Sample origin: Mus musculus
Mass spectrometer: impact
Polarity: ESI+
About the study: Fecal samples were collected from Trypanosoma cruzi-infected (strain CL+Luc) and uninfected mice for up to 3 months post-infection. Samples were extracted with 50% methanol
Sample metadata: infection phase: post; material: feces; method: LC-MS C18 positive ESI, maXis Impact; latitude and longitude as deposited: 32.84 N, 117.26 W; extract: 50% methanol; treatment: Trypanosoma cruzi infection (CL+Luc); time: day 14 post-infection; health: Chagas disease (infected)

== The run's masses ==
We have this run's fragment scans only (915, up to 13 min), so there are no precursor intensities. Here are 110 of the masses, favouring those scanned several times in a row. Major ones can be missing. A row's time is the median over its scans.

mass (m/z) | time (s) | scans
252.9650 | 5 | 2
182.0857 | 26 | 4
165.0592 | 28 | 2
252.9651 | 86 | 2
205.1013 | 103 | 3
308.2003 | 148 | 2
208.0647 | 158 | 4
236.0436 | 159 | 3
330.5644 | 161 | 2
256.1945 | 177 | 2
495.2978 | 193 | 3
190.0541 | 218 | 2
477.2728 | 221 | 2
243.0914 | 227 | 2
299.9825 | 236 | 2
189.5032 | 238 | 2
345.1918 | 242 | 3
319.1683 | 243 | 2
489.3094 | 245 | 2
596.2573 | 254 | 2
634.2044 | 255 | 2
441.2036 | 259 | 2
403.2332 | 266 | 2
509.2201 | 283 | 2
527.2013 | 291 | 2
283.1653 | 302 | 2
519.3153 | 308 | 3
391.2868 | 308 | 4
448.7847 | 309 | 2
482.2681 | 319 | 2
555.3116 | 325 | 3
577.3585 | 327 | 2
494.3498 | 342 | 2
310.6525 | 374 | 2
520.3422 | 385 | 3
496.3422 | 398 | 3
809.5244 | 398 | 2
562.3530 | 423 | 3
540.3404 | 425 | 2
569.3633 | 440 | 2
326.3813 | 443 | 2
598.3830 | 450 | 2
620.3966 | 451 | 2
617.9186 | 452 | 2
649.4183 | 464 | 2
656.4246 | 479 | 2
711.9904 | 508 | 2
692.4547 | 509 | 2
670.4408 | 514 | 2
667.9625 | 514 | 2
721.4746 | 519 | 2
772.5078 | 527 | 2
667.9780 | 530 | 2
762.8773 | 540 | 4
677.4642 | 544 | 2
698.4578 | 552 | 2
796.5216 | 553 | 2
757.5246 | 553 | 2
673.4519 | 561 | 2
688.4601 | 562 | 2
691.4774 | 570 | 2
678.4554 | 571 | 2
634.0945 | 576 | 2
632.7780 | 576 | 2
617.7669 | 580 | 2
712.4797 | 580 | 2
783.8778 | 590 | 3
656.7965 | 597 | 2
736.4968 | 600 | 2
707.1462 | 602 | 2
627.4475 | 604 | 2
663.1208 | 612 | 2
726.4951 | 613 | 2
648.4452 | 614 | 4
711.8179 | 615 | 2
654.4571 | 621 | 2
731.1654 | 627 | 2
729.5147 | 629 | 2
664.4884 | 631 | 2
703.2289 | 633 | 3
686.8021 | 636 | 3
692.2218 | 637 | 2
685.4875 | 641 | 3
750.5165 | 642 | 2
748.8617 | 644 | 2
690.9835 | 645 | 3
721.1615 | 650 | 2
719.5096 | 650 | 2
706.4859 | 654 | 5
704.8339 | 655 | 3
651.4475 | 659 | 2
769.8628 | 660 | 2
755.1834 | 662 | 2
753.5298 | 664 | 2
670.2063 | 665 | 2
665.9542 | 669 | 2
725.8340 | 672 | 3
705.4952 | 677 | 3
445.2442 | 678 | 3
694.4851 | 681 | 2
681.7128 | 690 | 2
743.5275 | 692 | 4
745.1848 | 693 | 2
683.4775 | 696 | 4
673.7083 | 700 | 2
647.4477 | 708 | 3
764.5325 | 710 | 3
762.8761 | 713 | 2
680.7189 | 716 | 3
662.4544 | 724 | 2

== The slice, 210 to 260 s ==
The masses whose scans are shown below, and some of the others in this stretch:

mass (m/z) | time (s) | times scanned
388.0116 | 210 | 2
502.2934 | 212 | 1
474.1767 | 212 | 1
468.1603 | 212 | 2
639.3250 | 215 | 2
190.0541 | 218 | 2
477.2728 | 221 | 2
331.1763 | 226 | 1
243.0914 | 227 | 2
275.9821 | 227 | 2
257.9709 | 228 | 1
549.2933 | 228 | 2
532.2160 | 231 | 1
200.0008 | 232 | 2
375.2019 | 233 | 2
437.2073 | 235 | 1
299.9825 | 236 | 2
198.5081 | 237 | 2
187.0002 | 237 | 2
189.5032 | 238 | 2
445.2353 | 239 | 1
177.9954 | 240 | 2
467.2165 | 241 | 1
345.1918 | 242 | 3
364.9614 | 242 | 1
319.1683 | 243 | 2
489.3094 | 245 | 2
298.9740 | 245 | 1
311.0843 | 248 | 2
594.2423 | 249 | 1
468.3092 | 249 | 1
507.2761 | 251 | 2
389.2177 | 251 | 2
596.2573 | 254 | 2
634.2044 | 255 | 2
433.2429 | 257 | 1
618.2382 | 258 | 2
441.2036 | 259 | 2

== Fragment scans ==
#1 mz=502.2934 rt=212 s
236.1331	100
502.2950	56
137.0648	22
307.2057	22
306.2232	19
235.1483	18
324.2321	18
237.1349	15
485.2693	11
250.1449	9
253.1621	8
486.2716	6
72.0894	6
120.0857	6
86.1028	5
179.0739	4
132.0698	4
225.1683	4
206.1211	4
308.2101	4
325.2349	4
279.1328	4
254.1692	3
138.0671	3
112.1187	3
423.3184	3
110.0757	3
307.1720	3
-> Tentative composition C27H40N3O6+.
Candidates for C27H39N3O6 [M+H]+, with the chance of each:
0.09 COc1cc(CCC(=O)NCCCN(CCCCN)C(=O)CCc2ccc(O)c(OC)c2)ccc1O (in silico)
0.04 COc1cc(CCC(=O)NCCCCNCCCNC(=O)CCc2ccc(O)c(OC)c2)ccc1O (in silico)
0.87 none of these
Fragment ions:
m/z 502.2950 C27H40N3O6+ (precursor)
m/z 485.2693 C27H37N2O6+ loss of NH3
m/z 306.2232 C22H28N+
m/z 253.1621 C18H21O+
m/z 250.1449 C14H20NO3+
m/z 235.1483 C18H19+

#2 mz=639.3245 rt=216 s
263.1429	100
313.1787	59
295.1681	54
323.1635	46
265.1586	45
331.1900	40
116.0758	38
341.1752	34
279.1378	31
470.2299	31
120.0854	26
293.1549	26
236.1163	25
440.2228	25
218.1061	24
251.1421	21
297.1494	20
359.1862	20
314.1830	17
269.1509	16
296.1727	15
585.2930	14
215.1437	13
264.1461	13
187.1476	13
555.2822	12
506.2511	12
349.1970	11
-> Tentative composition C30H47N4O11+.
Candidates for C30H46N4O11 [M+H]+, with the chance of each:
0.14 CC(C)CC(NC(=O)C(NCC(=O)C(O)C(O)C(O)CO)C(C)O)C(=O)NC(Cc1ccccc1)C(=O)N1CCCC1C(=O)O (in silico)
0.86 none of these
Fragment ions:
m/z 585.2930 C30H41N4O8+ loss of 3 H2O
m/z 506.2511 C25H36N3O8+
m/z 313.1787 C15H25N2O5+
m/z 297.1494 C19H21O3+
m/z 295.1681 C15H23N2O4+
m/z 293.1549 C20H21O2+
m/z 269.1509 C13H21N2O4+
m/z 251.1421 C13H19N2O3+
m/z 215.1437 C15H19O+
m/z 187.1476 C14H19+

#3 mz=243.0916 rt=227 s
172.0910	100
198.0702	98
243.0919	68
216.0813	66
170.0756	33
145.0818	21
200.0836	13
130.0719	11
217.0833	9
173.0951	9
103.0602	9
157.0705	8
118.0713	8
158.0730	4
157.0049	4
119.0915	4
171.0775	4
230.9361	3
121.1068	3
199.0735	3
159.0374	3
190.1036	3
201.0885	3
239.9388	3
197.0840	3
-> Candidate ion formulas, none certain: C9H15N4O2S+, score 0.15; C11H16ClN2O2+, score 0.09. Losses from the precursor: HCN to 216.0813, CH3NO to 198.0702.

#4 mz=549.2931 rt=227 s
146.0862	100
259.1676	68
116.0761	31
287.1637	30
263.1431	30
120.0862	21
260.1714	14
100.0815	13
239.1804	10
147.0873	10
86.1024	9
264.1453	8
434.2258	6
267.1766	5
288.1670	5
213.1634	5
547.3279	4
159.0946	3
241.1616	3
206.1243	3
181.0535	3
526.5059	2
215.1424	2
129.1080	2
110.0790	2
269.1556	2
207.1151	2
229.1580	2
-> Tentative composition C27H41N4O8+.
Fragment ions:
m/z 267.1766 C19H23O+
m/z 259.1676 C12H23N2O4+
m/z 239.1804 C18H23+
m/z 213.1634 C16H21+

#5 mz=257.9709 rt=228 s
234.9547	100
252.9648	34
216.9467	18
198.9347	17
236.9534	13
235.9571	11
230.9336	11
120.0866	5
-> Reads as inorganic or metal-containing ion.

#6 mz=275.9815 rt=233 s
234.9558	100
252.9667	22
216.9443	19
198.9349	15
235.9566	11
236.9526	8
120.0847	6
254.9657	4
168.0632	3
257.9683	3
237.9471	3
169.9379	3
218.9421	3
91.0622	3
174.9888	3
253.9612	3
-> Reads as inorganic or metal-containing ion.

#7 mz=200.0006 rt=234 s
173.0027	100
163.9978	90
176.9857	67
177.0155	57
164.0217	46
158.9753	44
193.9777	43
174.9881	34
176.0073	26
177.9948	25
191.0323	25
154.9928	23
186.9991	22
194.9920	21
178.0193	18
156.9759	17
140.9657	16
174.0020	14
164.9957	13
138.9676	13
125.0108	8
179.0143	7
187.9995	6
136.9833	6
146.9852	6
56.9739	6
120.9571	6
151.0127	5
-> Reads as inorganic or metal-containing ion. A better scan would help confirm this.

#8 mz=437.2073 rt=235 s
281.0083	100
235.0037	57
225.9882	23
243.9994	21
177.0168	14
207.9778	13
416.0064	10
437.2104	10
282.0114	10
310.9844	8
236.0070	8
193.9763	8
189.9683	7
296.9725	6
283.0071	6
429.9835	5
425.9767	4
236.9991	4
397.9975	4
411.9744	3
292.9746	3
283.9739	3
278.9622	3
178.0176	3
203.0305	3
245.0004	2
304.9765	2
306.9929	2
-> Tentative composition C23H30N2NaO5+. Another ion of the same compound would help confirm this. Much of the strong signal is not assigned to this ion.

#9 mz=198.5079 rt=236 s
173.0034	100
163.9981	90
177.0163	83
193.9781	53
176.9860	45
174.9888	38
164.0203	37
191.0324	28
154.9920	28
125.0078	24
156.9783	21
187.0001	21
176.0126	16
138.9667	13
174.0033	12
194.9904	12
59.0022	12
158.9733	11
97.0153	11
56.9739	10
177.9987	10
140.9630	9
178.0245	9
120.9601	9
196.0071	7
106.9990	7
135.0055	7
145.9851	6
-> Reads as inorganic or metal-containing ion. A better scan would help confirm this.

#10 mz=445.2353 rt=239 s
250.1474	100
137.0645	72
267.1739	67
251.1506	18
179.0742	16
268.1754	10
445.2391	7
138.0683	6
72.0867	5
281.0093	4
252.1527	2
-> [M+H]+ of C24H32N2O6; best candidate, uncertain: JBIR-94, COc1cc(CCC(=O)NCCCCNC(=O)CCc2ccc(O)c(OC)c2)ccc1O. Class: Phenols.
Candidates for C24H32N2O6 [M+H]+, with the chance of each:
0.67 JBIR-94, COc1cc(CCC(=O)NCCCCNC(=O)CCc2ccc(O)c(OC)c2)ccc1O
0.33 none of these

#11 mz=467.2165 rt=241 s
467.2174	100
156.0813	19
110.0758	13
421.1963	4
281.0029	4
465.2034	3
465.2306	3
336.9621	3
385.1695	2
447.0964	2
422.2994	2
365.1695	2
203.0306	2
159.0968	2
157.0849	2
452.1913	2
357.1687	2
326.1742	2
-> Appears at about the same time as scan 10, and the two masses fit one molecule, C24H32N2O6, as [M+H]+ there and [M+Na]+ here. The ion is then C24H32N2NaO6+.

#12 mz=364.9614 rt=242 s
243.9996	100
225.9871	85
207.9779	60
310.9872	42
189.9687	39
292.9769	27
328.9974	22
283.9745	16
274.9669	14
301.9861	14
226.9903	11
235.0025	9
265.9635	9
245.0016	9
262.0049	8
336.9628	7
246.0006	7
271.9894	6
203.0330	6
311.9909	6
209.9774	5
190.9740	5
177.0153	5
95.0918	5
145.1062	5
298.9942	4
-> Reads as inorganic or metal-containing ion.

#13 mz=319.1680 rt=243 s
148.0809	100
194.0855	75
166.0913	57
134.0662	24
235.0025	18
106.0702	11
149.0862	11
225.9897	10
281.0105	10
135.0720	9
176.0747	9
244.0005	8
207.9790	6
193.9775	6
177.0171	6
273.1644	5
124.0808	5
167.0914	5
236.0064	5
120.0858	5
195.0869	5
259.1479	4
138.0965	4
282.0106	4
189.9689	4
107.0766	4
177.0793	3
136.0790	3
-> Tentative composition C17H23N2O4+. A better scan would help confirm this. Much of the strong signal is not assigned to this ion.

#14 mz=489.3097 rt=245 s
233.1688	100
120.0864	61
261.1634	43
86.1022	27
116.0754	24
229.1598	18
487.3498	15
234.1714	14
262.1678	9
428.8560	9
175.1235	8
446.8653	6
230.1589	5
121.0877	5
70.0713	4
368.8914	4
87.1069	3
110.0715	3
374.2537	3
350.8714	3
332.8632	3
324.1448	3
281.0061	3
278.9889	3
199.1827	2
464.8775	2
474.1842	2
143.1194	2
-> The ion is C26H41N4O5+. A better scan would help confirm this. Much of the strong signal is not assigned to this ion.

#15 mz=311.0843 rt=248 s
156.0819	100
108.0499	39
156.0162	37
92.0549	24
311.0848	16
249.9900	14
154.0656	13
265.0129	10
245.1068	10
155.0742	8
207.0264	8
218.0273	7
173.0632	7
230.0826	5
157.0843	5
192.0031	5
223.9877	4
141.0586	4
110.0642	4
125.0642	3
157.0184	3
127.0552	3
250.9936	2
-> Likely Sulfadimethoxine, COc1cc(NS(=O)(=O)c2ccc(N)cc2)nc(OC)n1 (C12H14N4O4S, [M+H]+). Class: Benzene and substituted derivatives.
Candidates for C12H14N4O4S [M+H]+, with the chance of each:
0.75 Sulfadimethoxine, COc1cc(NS(=O)(=O)c2ccc(N)cc2)nc(OC)n1
0.09 sulphamoprine, COc1cc(OC)nc(NS(=O)(=O)c2ccc(N)cc2)n1
0.05 Sulfadoxine, COc1ncnc(NS(=O)(=O)c2ccc(N)cc2)c1OC
0.11 none of these
Fragment ions:
m/z 311.0848 C12H15N4O4S+ (precursor)
m/z 245.1068 C12H13N4O2+ loss of H2O2S
m/z 218.0273 C11H8NO2S+ loss of CH7N3O2
m/z 173.0632 C8H13O2S+
m/z 156.0819 C11H10N+
m/z 108.0499 C3H10NOS+
m/z 92.0549 C3H10NS+

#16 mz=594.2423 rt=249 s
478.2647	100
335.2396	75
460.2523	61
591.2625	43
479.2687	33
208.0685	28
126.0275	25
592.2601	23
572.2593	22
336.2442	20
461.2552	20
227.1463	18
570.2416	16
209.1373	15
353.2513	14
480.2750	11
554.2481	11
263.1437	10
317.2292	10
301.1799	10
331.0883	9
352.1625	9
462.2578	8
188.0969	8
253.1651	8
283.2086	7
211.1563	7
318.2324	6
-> Likely formula C26H43NO10S2 ([M+H]+, ion C26H44NO10S2+).
Candidates for C26H43NO10S2 [M+H]+, with the chance of each:
0.04 CC(CCC(=O)NCCS(=O)(=O)O)C1CCC2C3C(=O)CC4CC(OS(=O)(=O)O)CCC4(C)C3CC(O)C12C (in silico)
0.03 CC(CCC(=O)NCCS(=O)(=O)O)C1CCC2C3C(OS(=O)(=O)O)CC4CC(=O)CCC4(C)C3CC(O)C12C (in silico)
0.03 CC(CCC(=O)NCCS(=O)(=O)O)C1CCC2C3C(O)CC4CC(=O)CCC4(C)C3CC(OS(=O)(=O)O)C12C (in silico)
0.90 none of these
Fragment ions:
m/z 301.1799 C19H25O3+
m/z 263.1437 C19H19O+
m/z 209.1373 C13H21S+

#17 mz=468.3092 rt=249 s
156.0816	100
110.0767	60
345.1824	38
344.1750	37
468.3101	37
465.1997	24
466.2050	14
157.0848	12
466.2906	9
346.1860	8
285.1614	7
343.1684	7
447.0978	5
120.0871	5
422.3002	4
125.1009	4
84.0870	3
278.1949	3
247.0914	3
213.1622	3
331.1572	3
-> Tentative composition C24H42N3O6+. A better scan would help confirm this.

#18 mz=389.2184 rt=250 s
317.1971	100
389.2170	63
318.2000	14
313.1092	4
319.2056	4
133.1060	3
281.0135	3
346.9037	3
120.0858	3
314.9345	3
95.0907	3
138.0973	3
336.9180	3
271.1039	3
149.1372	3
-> Likely formula C17H34O8 ([M+Na]+, ion C17H34NaO8+). A better scan would help confirm this.
Candidates for C17H34O8 [M+Na]+, with the chance of each:
0.23 CCCCOCCOCCOCCOCCOCCOCCC(=O)O
0.77 none of these

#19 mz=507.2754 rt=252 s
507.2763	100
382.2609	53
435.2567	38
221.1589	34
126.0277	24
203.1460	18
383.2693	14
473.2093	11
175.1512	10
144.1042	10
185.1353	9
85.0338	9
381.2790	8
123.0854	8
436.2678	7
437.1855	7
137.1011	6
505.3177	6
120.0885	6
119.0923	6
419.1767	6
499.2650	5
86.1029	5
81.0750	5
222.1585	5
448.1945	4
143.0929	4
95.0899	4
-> Low-mass fragments fit 144.1042 C7H14NO2+.

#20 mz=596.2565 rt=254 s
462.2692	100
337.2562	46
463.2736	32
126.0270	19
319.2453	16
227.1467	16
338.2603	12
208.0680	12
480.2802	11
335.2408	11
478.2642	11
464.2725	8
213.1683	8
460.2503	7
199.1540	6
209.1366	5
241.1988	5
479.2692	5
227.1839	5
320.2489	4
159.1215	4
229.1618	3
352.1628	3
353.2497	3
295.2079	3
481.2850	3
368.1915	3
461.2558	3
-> Tentatively 3-Sulfocholyltaurine, CC(CCC(=O)NCCS(=O)(=O)O)C1CCC2C3C(O)CC4CC(OS(=O)(=O)O)CCC4(C)C3CC(O)C12C or a related isomer (C26H45NO10S2, [M+H]+).
Candidates for C26H45NO10S2 [M+H]+, with the chance of each:
0.40 3-Sulfocholyltaurine, CC(CCC(=O)NCCS(=O)(=O)O)C1CCC2C3C(O)CC4CC(OS(=O)(=O)O)CCC4(C)C3CC(O)C12C
0.13 CC(CCC(=O)NCCS(=O)(=O)O)C1CCC2C3C(OS(=O)(=O)O)CC4CC(O)CCC4(C)C3CC(O)C12C
0.06 CC(CCC(=O)NCCS(=O)(=O)O)C1CCC2C3C(OS(=O)(=O)O)C(O)C4CC(O)CCC4(C)C3CCC12C
0.41 none of these
Fragment ions:
m/z 227.1839 C14H27S+
m/z 227.1467 C13H23OS+
m/z 213.1683 C13H25S+
m/z 209.1366 C13H21S+
m/z 199.1540 C12H23S+

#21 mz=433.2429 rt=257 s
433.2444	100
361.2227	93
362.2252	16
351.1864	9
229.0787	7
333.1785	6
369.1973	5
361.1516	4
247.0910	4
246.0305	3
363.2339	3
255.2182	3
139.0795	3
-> Likely formula C19H38O9 ([M+Na]+, ion C19H38NaO9+).
Candidates for C19H38O9 [M+Na]+, with the chance of each:
0.23 CCCCOCCOCCOCCOCCOCCOCCOCCC(=O)O
0.77 none of these
Fragment ions:
m/z 433.2444 C19H38NaO9+ (precursor)
m/z 361.1516 C14H26NaO9+ loss of C5H12

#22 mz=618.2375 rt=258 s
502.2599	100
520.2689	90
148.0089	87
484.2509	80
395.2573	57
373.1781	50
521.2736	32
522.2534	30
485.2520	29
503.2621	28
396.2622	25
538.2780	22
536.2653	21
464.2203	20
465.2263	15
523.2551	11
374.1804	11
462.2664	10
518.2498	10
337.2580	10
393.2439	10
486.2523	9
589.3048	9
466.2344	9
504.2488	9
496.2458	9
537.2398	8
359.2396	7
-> Comes out with scan 20, and the two masses fit one molecule, C26H45NO10S2, as [M+H]+ there and [M+Na]+ here. That would make the ion C26H45NNaO10S2+.
Candidates for C26H45NO10S2 [M+Na]+, with the chance of each:
0.20 3-Sulfocholyltaurine, CC(CCC(=O)NCCS(=O)(=O)O)C1CCC2C3C(O)CC4CC(OS(=O)(=O)O)CCC4(C)C3CC(O)C12C
0.80 none of these
Fragment ions:
m/z 496.2458 C22H42NO7S2+
m/z 466.2344 C21H40NO6S2+
m/z 464.2203 C21H38NO6S2+

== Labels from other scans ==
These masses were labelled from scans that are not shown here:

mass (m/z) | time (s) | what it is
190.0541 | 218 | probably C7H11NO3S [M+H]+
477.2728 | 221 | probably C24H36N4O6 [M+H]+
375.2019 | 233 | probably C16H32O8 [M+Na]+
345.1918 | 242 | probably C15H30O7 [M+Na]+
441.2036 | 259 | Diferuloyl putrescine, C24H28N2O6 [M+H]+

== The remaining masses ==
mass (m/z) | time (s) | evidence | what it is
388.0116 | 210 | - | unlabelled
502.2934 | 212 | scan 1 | tentatively C27H40N3O6+
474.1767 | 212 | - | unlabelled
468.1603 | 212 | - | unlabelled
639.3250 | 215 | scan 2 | tentatively C30H47N4O11+
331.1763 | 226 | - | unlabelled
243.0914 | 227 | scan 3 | unlabelled
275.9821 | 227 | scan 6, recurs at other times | probably an inorganic or metal-containing ion (perhaps background, or a peak's tail)
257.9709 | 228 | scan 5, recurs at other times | probably an inorganic or metal-containing ion (perhaps background, or a peak's tail)
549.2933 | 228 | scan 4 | tentatively C27H41N4O8+
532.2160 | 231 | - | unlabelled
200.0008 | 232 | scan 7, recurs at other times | probably an inorganic or metal-containing ion (perhaps background, or a peak's tail)
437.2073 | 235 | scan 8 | tentatively C23H30N2NaO5+ (the spectrum may be mixed)
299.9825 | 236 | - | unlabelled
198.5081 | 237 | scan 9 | probably an inorganic or metal-containing ion
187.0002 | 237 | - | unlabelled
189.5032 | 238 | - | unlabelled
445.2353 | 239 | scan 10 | tentatively JBIR-94, C24H32N2O6 [M+H]+
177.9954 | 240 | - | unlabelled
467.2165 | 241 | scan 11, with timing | probably [M+Na]+ of the molecule that gives 445.2353 (tentatively JBIR-94)
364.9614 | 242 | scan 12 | probably an inorganic or metal-containing ion
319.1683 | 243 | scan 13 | tentatively C17H23N2O4+ (the spectrum may be mixed)
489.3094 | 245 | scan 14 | probably C26H41N4O5+ (the spectrum may be mixed)
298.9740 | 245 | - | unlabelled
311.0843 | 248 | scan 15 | likely Sulfadimethoxine, C12H14N4O4S [M+H]+, often an added standard
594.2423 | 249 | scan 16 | probably C26H43NO10S2 [M+H]+
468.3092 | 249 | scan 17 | tentatively C24H42N3O6+
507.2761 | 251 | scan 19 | unlabelled
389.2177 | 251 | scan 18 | probably C17H34O8 [M+Na]+
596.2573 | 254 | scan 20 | tentatively 3-Sulfocholyltaurine or an isomer, C26H45NO10S2 [M+H]+
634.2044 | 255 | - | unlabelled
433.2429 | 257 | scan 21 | probably C19H38O9 [M+Na]+
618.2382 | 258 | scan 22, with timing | probably [M+Na]+ of the molecule that gives 596.2573 (tentatively 3-Sulfocholyltaurine or an isomer)

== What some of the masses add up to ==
- At 239 s, 2 masses probably come from one molecule, tentatively JBIR-94 (C24H32N2O6): 445.2353 [M+H]+ and 467.2165 [M+Na]+.
- At 254 s, 2 masses probably come from one molecule, tentatively 3-Sulfocholyltaurine or an isomer (C26H45NO10S2): 596.2573 [M+H]+ and 618.2382 [M+Na]+.